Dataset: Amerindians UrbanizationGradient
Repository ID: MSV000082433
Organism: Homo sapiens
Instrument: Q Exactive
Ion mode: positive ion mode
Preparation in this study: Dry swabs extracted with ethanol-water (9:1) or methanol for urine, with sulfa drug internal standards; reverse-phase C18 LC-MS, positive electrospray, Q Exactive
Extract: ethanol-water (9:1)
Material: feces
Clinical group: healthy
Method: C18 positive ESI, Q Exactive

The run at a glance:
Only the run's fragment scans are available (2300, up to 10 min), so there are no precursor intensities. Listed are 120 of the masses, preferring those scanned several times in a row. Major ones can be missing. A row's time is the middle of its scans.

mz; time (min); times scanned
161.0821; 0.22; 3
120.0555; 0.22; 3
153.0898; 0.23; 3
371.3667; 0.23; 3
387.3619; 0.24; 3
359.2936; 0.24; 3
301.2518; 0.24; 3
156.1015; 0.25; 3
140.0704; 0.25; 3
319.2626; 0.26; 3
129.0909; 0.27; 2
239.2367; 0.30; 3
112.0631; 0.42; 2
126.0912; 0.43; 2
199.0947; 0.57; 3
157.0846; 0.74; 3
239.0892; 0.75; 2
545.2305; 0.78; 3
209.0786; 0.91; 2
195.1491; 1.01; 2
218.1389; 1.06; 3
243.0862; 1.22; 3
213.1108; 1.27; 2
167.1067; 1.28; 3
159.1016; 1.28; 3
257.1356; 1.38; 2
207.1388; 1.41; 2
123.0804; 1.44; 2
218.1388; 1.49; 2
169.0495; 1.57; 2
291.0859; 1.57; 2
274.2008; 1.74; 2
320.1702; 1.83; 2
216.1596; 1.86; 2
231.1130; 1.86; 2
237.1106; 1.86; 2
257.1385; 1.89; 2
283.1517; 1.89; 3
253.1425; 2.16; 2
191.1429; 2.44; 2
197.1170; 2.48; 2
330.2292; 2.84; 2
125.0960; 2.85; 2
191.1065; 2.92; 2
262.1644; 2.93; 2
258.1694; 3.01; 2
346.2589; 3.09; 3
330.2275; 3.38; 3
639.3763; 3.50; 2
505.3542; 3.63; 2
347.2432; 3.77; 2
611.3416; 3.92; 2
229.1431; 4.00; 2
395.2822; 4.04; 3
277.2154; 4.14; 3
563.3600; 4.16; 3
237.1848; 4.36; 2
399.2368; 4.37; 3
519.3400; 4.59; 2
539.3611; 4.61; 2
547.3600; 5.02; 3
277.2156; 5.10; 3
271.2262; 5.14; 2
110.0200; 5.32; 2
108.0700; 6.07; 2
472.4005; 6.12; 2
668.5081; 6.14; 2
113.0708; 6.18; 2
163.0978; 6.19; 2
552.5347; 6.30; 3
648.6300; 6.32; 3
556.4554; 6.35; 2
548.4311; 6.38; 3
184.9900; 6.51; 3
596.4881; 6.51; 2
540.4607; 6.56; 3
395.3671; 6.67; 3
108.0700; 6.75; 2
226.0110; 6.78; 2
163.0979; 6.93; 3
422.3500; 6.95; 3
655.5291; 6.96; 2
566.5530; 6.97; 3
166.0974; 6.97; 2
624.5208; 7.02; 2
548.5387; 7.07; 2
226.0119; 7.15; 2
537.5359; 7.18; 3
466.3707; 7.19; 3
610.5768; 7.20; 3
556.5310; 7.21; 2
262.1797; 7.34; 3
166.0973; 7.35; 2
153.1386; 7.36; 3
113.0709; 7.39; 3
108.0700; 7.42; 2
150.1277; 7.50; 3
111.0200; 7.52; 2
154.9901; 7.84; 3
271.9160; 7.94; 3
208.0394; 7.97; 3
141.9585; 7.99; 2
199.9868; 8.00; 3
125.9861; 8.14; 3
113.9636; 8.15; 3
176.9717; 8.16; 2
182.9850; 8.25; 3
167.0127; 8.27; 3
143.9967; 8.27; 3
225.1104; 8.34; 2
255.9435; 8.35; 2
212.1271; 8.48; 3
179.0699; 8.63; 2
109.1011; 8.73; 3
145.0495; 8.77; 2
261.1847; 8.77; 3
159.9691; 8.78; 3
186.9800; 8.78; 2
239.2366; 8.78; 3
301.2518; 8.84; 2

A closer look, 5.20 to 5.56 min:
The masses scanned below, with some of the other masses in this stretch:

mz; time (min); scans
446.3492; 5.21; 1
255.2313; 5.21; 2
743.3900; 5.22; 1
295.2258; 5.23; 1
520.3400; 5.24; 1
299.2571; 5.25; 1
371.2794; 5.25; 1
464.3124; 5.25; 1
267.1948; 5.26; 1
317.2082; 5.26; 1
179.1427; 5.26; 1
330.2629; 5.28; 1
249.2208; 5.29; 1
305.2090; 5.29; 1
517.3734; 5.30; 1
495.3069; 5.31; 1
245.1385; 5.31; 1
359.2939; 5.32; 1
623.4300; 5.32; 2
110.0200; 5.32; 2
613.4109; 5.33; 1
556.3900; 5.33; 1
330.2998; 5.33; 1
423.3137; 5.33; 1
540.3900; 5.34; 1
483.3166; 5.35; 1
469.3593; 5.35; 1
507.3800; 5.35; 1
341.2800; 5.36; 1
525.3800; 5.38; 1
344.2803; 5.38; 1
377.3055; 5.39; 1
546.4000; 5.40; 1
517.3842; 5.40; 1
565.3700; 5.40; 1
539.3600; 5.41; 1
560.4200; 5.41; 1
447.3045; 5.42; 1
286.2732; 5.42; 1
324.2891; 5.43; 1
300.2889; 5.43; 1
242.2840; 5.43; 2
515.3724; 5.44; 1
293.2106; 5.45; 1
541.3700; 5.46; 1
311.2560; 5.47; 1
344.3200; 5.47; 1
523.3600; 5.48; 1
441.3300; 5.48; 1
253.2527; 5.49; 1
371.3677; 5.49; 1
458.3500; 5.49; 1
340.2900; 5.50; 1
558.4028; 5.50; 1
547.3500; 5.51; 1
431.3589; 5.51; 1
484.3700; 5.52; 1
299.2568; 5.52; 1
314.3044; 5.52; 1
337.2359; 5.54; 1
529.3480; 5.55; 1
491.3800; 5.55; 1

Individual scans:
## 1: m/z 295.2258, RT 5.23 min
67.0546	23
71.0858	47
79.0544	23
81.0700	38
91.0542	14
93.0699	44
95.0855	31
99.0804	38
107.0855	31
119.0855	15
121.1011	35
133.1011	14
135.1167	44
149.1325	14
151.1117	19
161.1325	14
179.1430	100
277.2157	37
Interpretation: [M+H]+ of FA 18:3;O, C18H30O3; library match, given at the level the spectrum supports.
Annotated peaks: 277.2157 = C18H29O2+ loss of H2O | 179.1430 = C12H19O+ | 161.1325 = C12H17+ | 151.1117 = C10H15O+ | 149.1325 = C11H17+ | 135.1167 = C10H15+ | 119.0855 = C9H11+ | 107.0855 = C8H11+ | 99.0804 = C6H11O+ | 95.0855 = C7H11+ | 93.0699 = C7H9+ | 91.0542 = C7H7+ | 81.0700 = C6H9+ | 79.0544 = C6H7+ | 71.0858 = C5H11+ | 67.0546 = C5H7+

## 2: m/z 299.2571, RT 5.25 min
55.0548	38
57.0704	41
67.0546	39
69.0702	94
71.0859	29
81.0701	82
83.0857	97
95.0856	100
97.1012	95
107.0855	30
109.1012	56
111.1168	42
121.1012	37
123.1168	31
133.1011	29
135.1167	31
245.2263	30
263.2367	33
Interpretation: Ion formula C18H35O3+; adduct and structure open. Estimated probability 1.00.
Annotated peaks: 263.2367 = C18H31O+ loss of 2 H2O | 245.2263 = C18H29+ loss of 3 H2O | 135.1167 = C10H15+ | 123.1168 = C9H15+ | 111.1168 = C8H15+ | 109.1012 = C8H13+ | 107.0855 = C8H11+ | 97.1012 = C7H13+ | 95.0856 = C7H11+ | 83.0857 = C6H11+ | 81.0701 = C6H9+ | 71.0859 = C5H11+ | 69.0702 = C5H9+ | 67.0546 = C5H7+ | 57.0704 = C4H9+ | 55.0548 = C4H7+

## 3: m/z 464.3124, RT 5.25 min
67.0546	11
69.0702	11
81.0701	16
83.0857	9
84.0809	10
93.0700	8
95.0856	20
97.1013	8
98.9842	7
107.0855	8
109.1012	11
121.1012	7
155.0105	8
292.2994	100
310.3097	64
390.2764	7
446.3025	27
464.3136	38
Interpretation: Likely formula C23H46NO6P ([M+H]+, ion C23H47NO6P+). Estimated probability 0.95.
Chance of each structure for C23H46NO6P [M+H]+: CCCCCC=CCC=CCCCCCCCCNCCOP(=O)(O)OCC(O)CO (in silico) 0.13 | not listed 0.87
Annotated peaks: 464.3136 = C23H47NO6P+ (precursor) | 446.3025 = C23H45NO5P+ loss of H2O | 390.2764 = C20H41NO4P+ loss of C3H6O2 | 310.3097 = C20H40NO+ | 292.2994 = C20H38N+ | 155.0105 = C3H8O5P+ | 109.1012 = C8H13+ | 107.0855 = C8H11+ | 98.9842 = H4O4P+ | 97.1013 = C7H13+ | 95.0856 = C7H11+ | 93.0700 = C7H9+ | 84.0809 = C5H10N+ | 83.0857 = C6H11+ | 81.0701 = C6H9+ | 69.0702 = C5H9+ | 67.0546 = C5H7+

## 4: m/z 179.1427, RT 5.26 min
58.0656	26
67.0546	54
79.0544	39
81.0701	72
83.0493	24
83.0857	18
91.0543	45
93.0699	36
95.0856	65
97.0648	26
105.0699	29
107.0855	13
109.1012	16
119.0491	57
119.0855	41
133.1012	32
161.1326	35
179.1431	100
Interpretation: Ion formula C12H19O+; adduct and structure open. Estimated probability 1.00.
Annotated peaks: 179.1431 = C12H19O+ (precursor) | 161.1326 = C12H17+ loss of H2O | 119.0855 = C9H11+ loss of C3H8O | 109.1012 = C8H13+ loss of C4H6O | 107.0855 = C8H11+ loss of C4H8O | 105.0699 = C8H9+ loss of C4H10O | 97.0648 = C6H9O+ loss of C6H10 | 95.0856 = C7H11+ loss of C5H8O | 93.0699 = C7H9+ loss of C5H10O | 91.0543 = C7H7+ loss of C5H12O | 83.0857 = C6H11+ loss of C6H8O | 83.0493 = C5H7O+ loss of C7H12 | 81.0701 = C6H9+ loss of C6H10O | 79.0544 = C6H7+ | 67.0546 = C5H7+

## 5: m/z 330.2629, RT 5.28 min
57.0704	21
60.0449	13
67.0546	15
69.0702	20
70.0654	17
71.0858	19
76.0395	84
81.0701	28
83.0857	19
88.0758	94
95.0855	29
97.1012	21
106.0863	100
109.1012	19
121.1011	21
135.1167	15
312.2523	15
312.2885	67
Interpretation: Ion formula C18H36NO4+; adduct and structure open. Estimated probability 1.00.
Annotated peaks: 312.2523 = C18H34NO3+ loss of H2O | 135.1167 = C10H15+ | 109.1012 = C8H13+ | 106.0863 = C4H12NO2+ | 97.1012 = C7H13+ | 95.0855 = C7H11+ | 88.0758 = C4H10NO+ | 83.0857 = C6H11+ | 81.0701 = C6H9+ | 76.0395 = C2H6NO2+ | 71.0858 = C5H11+ | 70.0654 = C4H8N+ | 69.0702 = C5H9+ | 67.0546 = C5H7+ | 60.0449 = C2H6NO+ | 57.0704 = C4H9+

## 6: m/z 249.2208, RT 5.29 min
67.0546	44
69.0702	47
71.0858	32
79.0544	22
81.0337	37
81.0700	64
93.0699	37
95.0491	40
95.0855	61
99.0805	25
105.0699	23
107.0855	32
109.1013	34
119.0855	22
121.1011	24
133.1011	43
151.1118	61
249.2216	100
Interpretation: Ion formula C17H29O+; adduct and structure open. Estimated probability 1.00.
Annotated peaks: 249.2216 = C17H29O+ (precursor) | 151.1118 = C10H15O+ loss of C7H14 | 119.0855 = C9H11+ | 109.1013 = C8H13+ | 107.0855 = C8H11+ | 105.0699 = C8H9+ | 99.0805 = C6H11O+ | 95.0855 = C7H11+ | 95.0491 = C6H7O+ | 93.0699 = C7H9+ | 81.0700 = C6H9+ | 81.0337 = C5H5O+ | 79.0544 = C6H7+ | 71.0858 = C5H11+ | 69.0702 = C5H9+ | 67.0546 = C5H7+

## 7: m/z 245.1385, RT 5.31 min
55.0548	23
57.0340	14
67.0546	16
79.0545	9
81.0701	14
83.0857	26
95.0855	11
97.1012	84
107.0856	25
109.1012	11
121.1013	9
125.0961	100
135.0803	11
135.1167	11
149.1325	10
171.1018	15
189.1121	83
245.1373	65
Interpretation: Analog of Diethyl 2-methyl-3-oxosuccinate (CCOC(=O)C(=O)C(C)C(=O)OCC); mass difference +42.0470, +C3H6. That gives C12H20O5 ([M+H]+). The scaffold is a hypothesis.
Annotated peaks: 245.1373 = C12H21O5+ (precursor) | 189.1121 = C9H17O4+ loss of C3H4O | 171.1018 = C9H15O3+ loss of C3H6O2 | 149.1325 = C11H17+ loss of CH4O5 | 135.1167 = C10H15+ | 135.0803 = C9H11O+ | 109.1012 = C8H13+ | 107.0856 = C8H11+ | 97.1012 = C7H13+ | 83.0857 = C6H11+ | 81.0701 = C6H9+ | 79.0545 = C6H7+ | 67.0546 = C5H7+ | 57.0340 = C3H5O+ | 55.0548 = C4H7+

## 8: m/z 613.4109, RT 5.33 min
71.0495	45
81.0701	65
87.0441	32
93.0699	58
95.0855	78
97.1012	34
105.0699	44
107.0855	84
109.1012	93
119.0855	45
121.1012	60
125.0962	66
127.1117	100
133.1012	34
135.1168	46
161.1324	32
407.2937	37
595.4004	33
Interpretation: Tentative composition C37H57O7+. This ion alone may not settle the call. Estimated probability 0.56.
Annotated peaks: 595.4004 = C37H55O6+ loss of H2O | 407.2937 = C28H39O2+ | 161.1324 = C12H17+ | 135.1168 = C10H15+ | 127.1117 = C8H15O+ | 119.0855 = C9H11+ | 109.1012 = C8H13+ | 107.0855 = C8H11+ | 105.0699 = C8H9+ | 97.1012 = C7H13+ | 95.0855 = C7H11+ | 93.0699 = C7H9+ | 87.0441 = C4H7O2+ | 81.0701 = C6H9+ | 71.0495 = C4H7O+

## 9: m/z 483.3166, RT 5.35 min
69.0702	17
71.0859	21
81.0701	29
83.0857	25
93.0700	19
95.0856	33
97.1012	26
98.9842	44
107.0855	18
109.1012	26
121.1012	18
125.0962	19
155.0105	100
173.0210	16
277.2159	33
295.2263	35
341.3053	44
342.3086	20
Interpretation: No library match. No formula scored well. Fragments with one fitting formula: 109.1012 C8H13+, 107.0855 C8H11+, 97.1012 C7H13+, 95.0856 C7H11+, 93.0700 C7H9+, 83.0857 C6H11+, 81.0701 C6H9+, 71.0859 C5H11+, 69.0702 C5H9+.

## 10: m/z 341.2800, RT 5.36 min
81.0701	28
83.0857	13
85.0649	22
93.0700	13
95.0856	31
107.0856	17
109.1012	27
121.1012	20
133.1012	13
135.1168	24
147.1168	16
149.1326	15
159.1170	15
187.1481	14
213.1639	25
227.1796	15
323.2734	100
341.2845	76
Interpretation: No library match. No formula scored well. Fragments with one fitting formula: 149.1326 C11H17+, 147.1168 C11H15+, 135.1168 C10H15+, 109.1012 C8H13+, 107.0856 C8H11+, 95.0856 C7H11+, 93.0700 C7H9+, 83.0857 C6H11+, 81.0701 C6H9+.

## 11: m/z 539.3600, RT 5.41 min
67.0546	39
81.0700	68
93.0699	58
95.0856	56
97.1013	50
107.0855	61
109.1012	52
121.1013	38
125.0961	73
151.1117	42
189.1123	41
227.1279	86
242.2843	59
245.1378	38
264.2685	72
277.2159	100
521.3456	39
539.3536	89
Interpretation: Ion formula C30H51O8+; adduct and structure open. Estimated probability 0.95.
Annotated peaks: 539.3536 = C30H51O8+ (precursor) | 521.3456 = C30H49O7+ loss of H2O | 277.2159 = C18H29O2+ | 245.1378 = C12H21O5+ | 227.1279 = C12H19O4+ | 189.1123 = C9H17O4+ | 151.1117 = C10H15O+ | 109.1012 = C8H13+ | 107.0855 = C8H11+ | 97.1013 = C7H13+ | 95.0856 = C7H11+ | 93.0699 = C7H9+ | 81.0700 = C6H9+ | 67.0546 = C5H7+

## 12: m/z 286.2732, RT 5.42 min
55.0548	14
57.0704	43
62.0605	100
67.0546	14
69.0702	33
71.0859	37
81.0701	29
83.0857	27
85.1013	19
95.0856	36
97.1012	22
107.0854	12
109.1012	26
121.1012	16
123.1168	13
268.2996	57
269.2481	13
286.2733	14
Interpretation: Lipid: NAE 15:0 (C17H35NO2, [M+H]+).
Annotated peaks: 286.2733 = C17H36NO2+ (precursor) | 269.2481 = C17H33O2+ loss of NH3 | 123.1168 = C9H15+ | 109.1012 = C8H13+ | 107.0854 = C8H11+ | 97.1012 = C7H13+ | 95.0856 = C7H11+ | 85.1013 = C6H13+ | 83.0857 = C6H11+ | 81.0701 = C6H9+ | 71.0859 = C5H11+ | 69.0702 = C5H9+ | 67.0546 = C5H7+ | 62.0605 = C2H8NO+ | 57.0704 = C4H9+ | 55.0548 = C4H7+

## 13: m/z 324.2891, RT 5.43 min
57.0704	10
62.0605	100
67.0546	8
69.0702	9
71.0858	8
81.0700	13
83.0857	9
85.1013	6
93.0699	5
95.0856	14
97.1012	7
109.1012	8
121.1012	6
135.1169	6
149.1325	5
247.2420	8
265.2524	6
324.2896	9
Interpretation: Lipid NAE 18:2 (C20H37NO2, [M+H]+); chains and positions are not fixed. Estimated probability 0.91.
Annotated peaks: 324.2896 = C20H38NO2+ (precursor) | 265.2524 = C18H33O+ loss of C2H5NO | 247.2420 = C18H31+ loss of C2H7NO2 | 149.1325 = C11H17+ | 135.1169 = C10H15+ | 109.1012 = C8H13+ | 97.1012 = C7H13+ | 95.0856 = C7H11+ | 93.0699 = C7H9+ | 85.1013 = C6H13+ | 83.0857 = C6H11+ | 81.0700 = C6H9+ | 71.0858 = C5H11+ | 69.0702 = C5H9+ | 67.0546 = C5H7+ | 62.0605 = C2H8NO+ | 57.0704 = C4H9+

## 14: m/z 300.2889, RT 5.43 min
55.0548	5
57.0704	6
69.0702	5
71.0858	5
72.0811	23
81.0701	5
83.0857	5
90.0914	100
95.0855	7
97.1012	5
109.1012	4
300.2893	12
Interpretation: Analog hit: a known compound | CCCCCCCCCCCCCC(=O)NC(CCC)C(=O)O | [M+H]+ | delta -27.9949 | -CO. That gives C18H37NO2 ([M+H]+). The scaffold is a hypothesis.
Annotated peaks: 300.2893 = C18H38NO2+ (precursor) | 109.1012 = C8H13+ | 97.1012 = C7H13+ | 95.0855 = C7H11+ | 90.0914 = C4H12NO+ | 83.0857 = C6H11+ | 81.0701 = C6H9+ | 72.0811 = C4H10N+ | 71.0858 = C5H11+ | 69.0702 = C5H9+ | 57.0704 = C4H9+ | 55.0548 = C4H7+

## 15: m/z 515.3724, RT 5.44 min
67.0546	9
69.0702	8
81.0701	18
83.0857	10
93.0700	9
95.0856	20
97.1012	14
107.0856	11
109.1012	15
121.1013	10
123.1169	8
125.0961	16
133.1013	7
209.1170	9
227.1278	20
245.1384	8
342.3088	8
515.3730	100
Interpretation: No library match. Formula candidates: C32H51O5+, score 0.74. If C32H51O5+: assigned product ions: 245.1384 C12H21O5+, 227.1278 C12H19O4+, 209.1170 C12H17O3+, 123.1169 C9H15+, 109.1012 C8H13+, 107.0856 C8H11+, 97.1012 C7H13+, 95.0856 C7H11+, 93.0700 C7H9+, 83.0857 C6H11+, 81.0701 C6H9+, 69.0702 C5H9+, 67.0546 C5H7+.

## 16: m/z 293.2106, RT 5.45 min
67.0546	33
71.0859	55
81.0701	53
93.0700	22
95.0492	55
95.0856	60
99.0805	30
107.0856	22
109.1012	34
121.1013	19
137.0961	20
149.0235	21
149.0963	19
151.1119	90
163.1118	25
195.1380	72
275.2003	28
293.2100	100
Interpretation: Ion formula C18H29O3+; adduct and structure open. Estimated probability 1.00.
Annotated peaks: 293.2100 = C18H29O3+ (precursor) | 275.2003 = C18H27O2+ loss of H2O | 195.1380 = C12H19O2+ loss of C6H10O | 163.1118 = C11H15O+ | 151.1119 = C10H15O+ | 149.0963 = C10H13O+ | 137.0961 = C9H13O+ | 109.1012 = C8H13+ | 107.0856 = C8H11+ | 99.0805 = C6H11O+ | 95.0856 = C7H11+ | 95.0492 = C6H7O+ | 93.0700 = C7H9+ | 81.0701 = C6H9+ | 71.0859 = C5H11+ | 67.0546 = C5H7+

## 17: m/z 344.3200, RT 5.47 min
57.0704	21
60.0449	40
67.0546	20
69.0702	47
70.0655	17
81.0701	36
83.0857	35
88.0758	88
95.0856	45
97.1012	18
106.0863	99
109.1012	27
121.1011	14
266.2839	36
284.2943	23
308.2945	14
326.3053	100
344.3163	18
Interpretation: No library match. No formula scored well. Fragments with one fitting formula: 109.1012 C8H13+, 106.0863 C4H12NO2+, 97.1012 C7H13+, 95.0856 C7H11+, 88.0758 C4H10NO+, 83.0857 C6H11+, 81.0701 C6H9+, 70.0655 C4H8N+, 69.0702 C5H9+, 67.0546 C5H7+, 60.0449 C2H6NO+, 57.0704 C4H9+. Commonly read as 70.0655 (proline immonium), though other structures fit.

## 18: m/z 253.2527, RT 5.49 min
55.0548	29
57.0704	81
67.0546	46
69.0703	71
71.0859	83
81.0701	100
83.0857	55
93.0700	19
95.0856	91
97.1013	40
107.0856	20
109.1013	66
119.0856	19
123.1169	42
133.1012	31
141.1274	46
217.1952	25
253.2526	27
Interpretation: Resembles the [M+H]+ spectrum of FA 18:1 (m/z 283.2632); the precursor differs by -CH2O. Ion C17H33O+, neutral C17H32O. The link is tentative.
Annotated peaks: 253.2526 = C17H33O+ (precursor) | 141.1274 = C9H17O+ | 123.1169 = C9H15+ | 109.1013 = C8H13+ | 107.0856 = C8H11+ | 97.1013 = C7H13+ | 95.0856 = C7H11+ | 93.0700 = C7H9+ | 83.0857 = C6H11+ | 81.0701 = C6H9+ | 71.0859 = C5H11+ | 69.0703 = C5H9+ | 67.0546 = C5H7+ | 57.0704 = C4H9+ | 55.0548 = C4H7+

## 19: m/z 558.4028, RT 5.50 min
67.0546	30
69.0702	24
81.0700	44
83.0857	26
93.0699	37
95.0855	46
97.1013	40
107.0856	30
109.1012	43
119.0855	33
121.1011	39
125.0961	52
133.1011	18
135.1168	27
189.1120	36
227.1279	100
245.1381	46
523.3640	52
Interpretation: Tentative composition C30H56NO8+.
Annotated peaks: 523.3640 = C30H51O7+ loss of H2O + NH3 | 245.1381 = C12H21O5+ | 227.1279 = C12H19O4+ | 189.1120 = C9H17O4+ | 135.1168 = C10H15+ | 119.0855 = C9H11+ | 109.1012 = C8H13+ | 107.0856 = C8H11+ | 97.1013 = C7H13+ | 95.0855 = C7H11+ | 93.0699 = C7H9+ | 83.0857 = C6H11+ | 81.0700 = C6H9+ | 69.0702 = C5H9+ | 67.0546 = C5H7+

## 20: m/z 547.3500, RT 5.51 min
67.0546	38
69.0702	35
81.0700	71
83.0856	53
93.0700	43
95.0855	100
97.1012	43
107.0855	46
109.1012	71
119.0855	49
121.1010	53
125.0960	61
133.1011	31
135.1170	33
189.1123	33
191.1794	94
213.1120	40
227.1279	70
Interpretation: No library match. Formula candidates: C28H51O10+, score 0.16. Fragments with one fitting formula: 135.1170 C10H15+, 119.0855 C9H11+, 109.1012 C8H13+, 107.0855 C8H11+, 97.1012 C7H13+, 95.0855 C7H11+, 93.0700 C7H9+, 83.0856 C6H11+, 81.0700 C6H9+, 69.0702 C5H9+, 67.0546 C5H7+.

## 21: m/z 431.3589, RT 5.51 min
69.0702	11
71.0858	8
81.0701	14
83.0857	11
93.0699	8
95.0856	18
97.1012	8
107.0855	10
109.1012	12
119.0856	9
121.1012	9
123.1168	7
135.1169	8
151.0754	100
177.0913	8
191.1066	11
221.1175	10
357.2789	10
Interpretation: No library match. Formula candidates: C22H47N4O4+, score 0.20. Fragments with one fitting formula: 135.1169 C10H15+, 123.1168 C9H15+, 119.0856 C9H11+, 109.1012 C8H13+, 107.0855 C8H11+, 97.1012 C7H13+, 95.0856 C7H11+, 93.0699 C7H9+, 83.0857 C6H11+, 81.0701 C6H9+, 71.0858 C5H11+, 69.0702 C5H9+.

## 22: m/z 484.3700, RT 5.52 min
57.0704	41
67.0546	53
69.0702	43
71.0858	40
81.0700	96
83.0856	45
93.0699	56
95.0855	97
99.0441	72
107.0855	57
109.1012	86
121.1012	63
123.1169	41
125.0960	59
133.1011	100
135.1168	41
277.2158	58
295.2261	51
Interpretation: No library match. No formula scored well. Fragments with one fitting formula: 135.1168 C10H15+, 123.1169 C9H15+, 109.1012 C8H13+, 107.0855 C8H11+, 95.0855 C7H11+, 93.0699 C7H9+, 83.0856 C6H11+, 81.0700 C6H9+, 71.0858 C5H11+, 69.0702 C5H9+, 67.0546 C5H7+, 57.0704 C4H9+.

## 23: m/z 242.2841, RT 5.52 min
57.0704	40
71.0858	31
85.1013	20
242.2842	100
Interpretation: Ion formula C16H36N+; adduct and structure open. Estimated probability 1.00.
Annotated peaks: 242.2842 = C16H36N+ (precursor) | 85.1013 = C6H13+ | 71.0858 = C5H11+ | 57.0704 = C4H9+

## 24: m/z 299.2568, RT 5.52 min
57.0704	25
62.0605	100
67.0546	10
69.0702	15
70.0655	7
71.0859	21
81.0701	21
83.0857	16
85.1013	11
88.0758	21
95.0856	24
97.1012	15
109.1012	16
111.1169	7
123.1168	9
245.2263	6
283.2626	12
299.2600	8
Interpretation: Ion formula C18H35O3+; adduct and structure open. Estimated probability 1.00.
Chance of each structure for C18H34O3 [M+H]+: 10-Oxooctadecanoic acid, CCCCCCCCC(=O)CCCCCCCCC(=O)O 0.12 | FA 18:1+1O, CCCCCCCCC1OC1CCCCCCCC(=O)O 0.07 | not listed 0.81
Annotated peaks: 299.2600 = C18H35O3+ (precursor) | 245.2263 = C18H29+ loss of 3 H2O | 123.1168 = C9H15+ | 111.1169 = C8H15+ | 109.1012 = C8H13+ | 97.1012 = C7H13+ | 95.0856 = C7H11+ | 85.1013 = C6H13+ | 83.0857 = C6H11+ | 81.0701 = C6H9+ | 71.0859 = C5H11+ | 69.0702 = C5H9+ | 67.0546 = C5H7+ | 57.0704 = C4H9+

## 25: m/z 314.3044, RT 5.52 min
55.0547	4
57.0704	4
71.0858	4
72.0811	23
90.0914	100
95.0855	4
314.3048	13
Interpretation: Level 3: related to the [M+H]+ ion of Pentadecanoyl Ethanolamide, CCCCCCCCCCCCCCC(=O)NCCO, with +C2H4 (+28.0313 Da). So [M+H]+ of C19H39NO2. Suggests C2H4 more (chain two carbons longer, or two methyls). The link is tentative.
Annotated peaks: 314.3048 = C19H40NO2+ (precursor) | 95.0855 = C7H11+ | 90.0914 = C4H12NO+ | 71.0858 = C5H11+ | 57.0704 = C4H9+

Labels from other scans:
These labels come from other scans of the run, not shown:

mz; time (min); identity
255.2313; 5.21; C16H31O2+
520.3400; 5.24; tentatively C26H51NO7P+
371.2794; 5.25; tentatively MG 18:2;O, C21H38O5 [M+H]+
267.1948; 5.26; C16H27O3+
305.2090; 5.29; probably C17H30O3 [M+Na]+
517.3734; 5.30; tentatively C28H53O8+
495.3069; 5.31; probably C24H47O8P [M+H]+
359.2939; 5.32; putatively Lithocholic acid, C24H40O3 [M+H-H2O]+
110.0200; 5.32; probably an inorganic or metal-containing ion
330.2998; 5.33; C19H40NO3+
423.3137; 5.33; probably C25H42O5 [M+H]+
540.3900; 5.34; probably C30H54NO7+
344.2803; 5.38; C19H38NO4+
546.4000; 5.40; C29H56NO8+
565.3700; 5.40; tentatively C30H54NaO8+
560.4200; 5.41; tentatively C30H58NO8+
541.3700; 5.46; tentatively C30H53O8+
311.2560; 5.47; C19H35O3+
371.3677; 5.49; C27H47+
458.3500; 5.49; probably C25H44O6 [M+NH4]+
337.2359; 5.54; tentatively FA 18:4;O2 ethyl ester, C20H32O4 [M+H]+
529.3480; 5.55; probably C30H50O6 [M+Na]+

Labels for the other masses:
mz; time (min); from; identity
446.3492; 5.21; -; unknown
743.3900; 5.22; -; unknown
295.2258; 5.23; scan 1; putatively FA 18:3;O, C18H30O3 [M+H]+
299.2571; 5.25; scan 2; C18H35O3+
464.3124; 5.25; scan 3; probably C23H46NO6P [M+H]+
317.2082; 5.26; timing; probably [M+Na]+ of the molecule that gives 295.2258 (putatively FA 18:3;O)
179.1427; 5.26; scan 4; C12H19O+
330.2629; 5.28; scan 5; C18H36NO4+
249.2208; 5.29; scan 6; C17H29O+
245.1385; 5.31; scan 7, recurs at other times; probably C12H20O5 [M+H]+ (perhaps background, or a peak's tail)
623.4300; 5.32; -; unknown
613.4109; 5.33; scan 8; tentatively C37H57O7+
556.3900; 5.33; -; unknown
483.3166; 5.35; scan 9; unknown
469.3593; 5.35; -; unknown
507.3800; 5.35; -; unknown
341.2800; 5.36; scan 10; unknown
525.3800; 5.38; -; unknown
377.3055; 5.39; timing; probably [M+H]+ of the molecule that gives 359.2939 (putatively Lithocholic acid)
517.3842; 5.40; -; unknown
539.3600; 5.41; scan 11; C30H51O8+
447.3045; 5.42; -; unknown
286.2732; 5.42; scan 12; NAE 15:0, C17H35NO2 [M+H]+
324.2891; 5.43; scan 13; NAE 18:2, C20H37NO2 [M+H]+
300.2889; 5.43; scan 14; probably C18H37NO2 [M+H]+
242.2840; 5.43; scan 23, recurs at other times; C16H36N+ (perhaps background, or a peak's tail)
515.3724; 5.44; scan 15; unknown
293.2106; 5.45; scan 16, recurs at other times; C18H29O3+ (perhaps background, or a peak's tail)
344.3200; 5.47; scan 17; unknown
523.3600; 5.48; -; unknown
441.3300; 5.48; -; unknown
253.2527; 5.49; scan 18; probably C17H32O [M+H]+
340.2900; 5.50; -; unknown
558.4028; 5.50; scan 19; tentatively C30H56NO8+
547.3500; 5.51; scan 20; unknown
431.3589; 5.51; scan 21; unknown
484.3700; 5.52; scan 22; unknown
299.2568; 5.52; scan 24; C18H35O3+
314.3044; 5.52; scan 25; probably C19H39NO2 [M+H]+
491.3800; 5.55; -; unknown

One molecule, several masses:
- At 5.23 min, 2 masses probably come from one molecule, putatively FA 18:3;O (C18H30O3): 295.2258 [M+H]+ and 317.2082 [M+Na]+.
- At 5.32 min, 2 masses probably come from one molecule, putatively Lithocholic acid (C24H40O3): 359.2939 [M+H-H2O]+ and 377.3055 [M+H]+.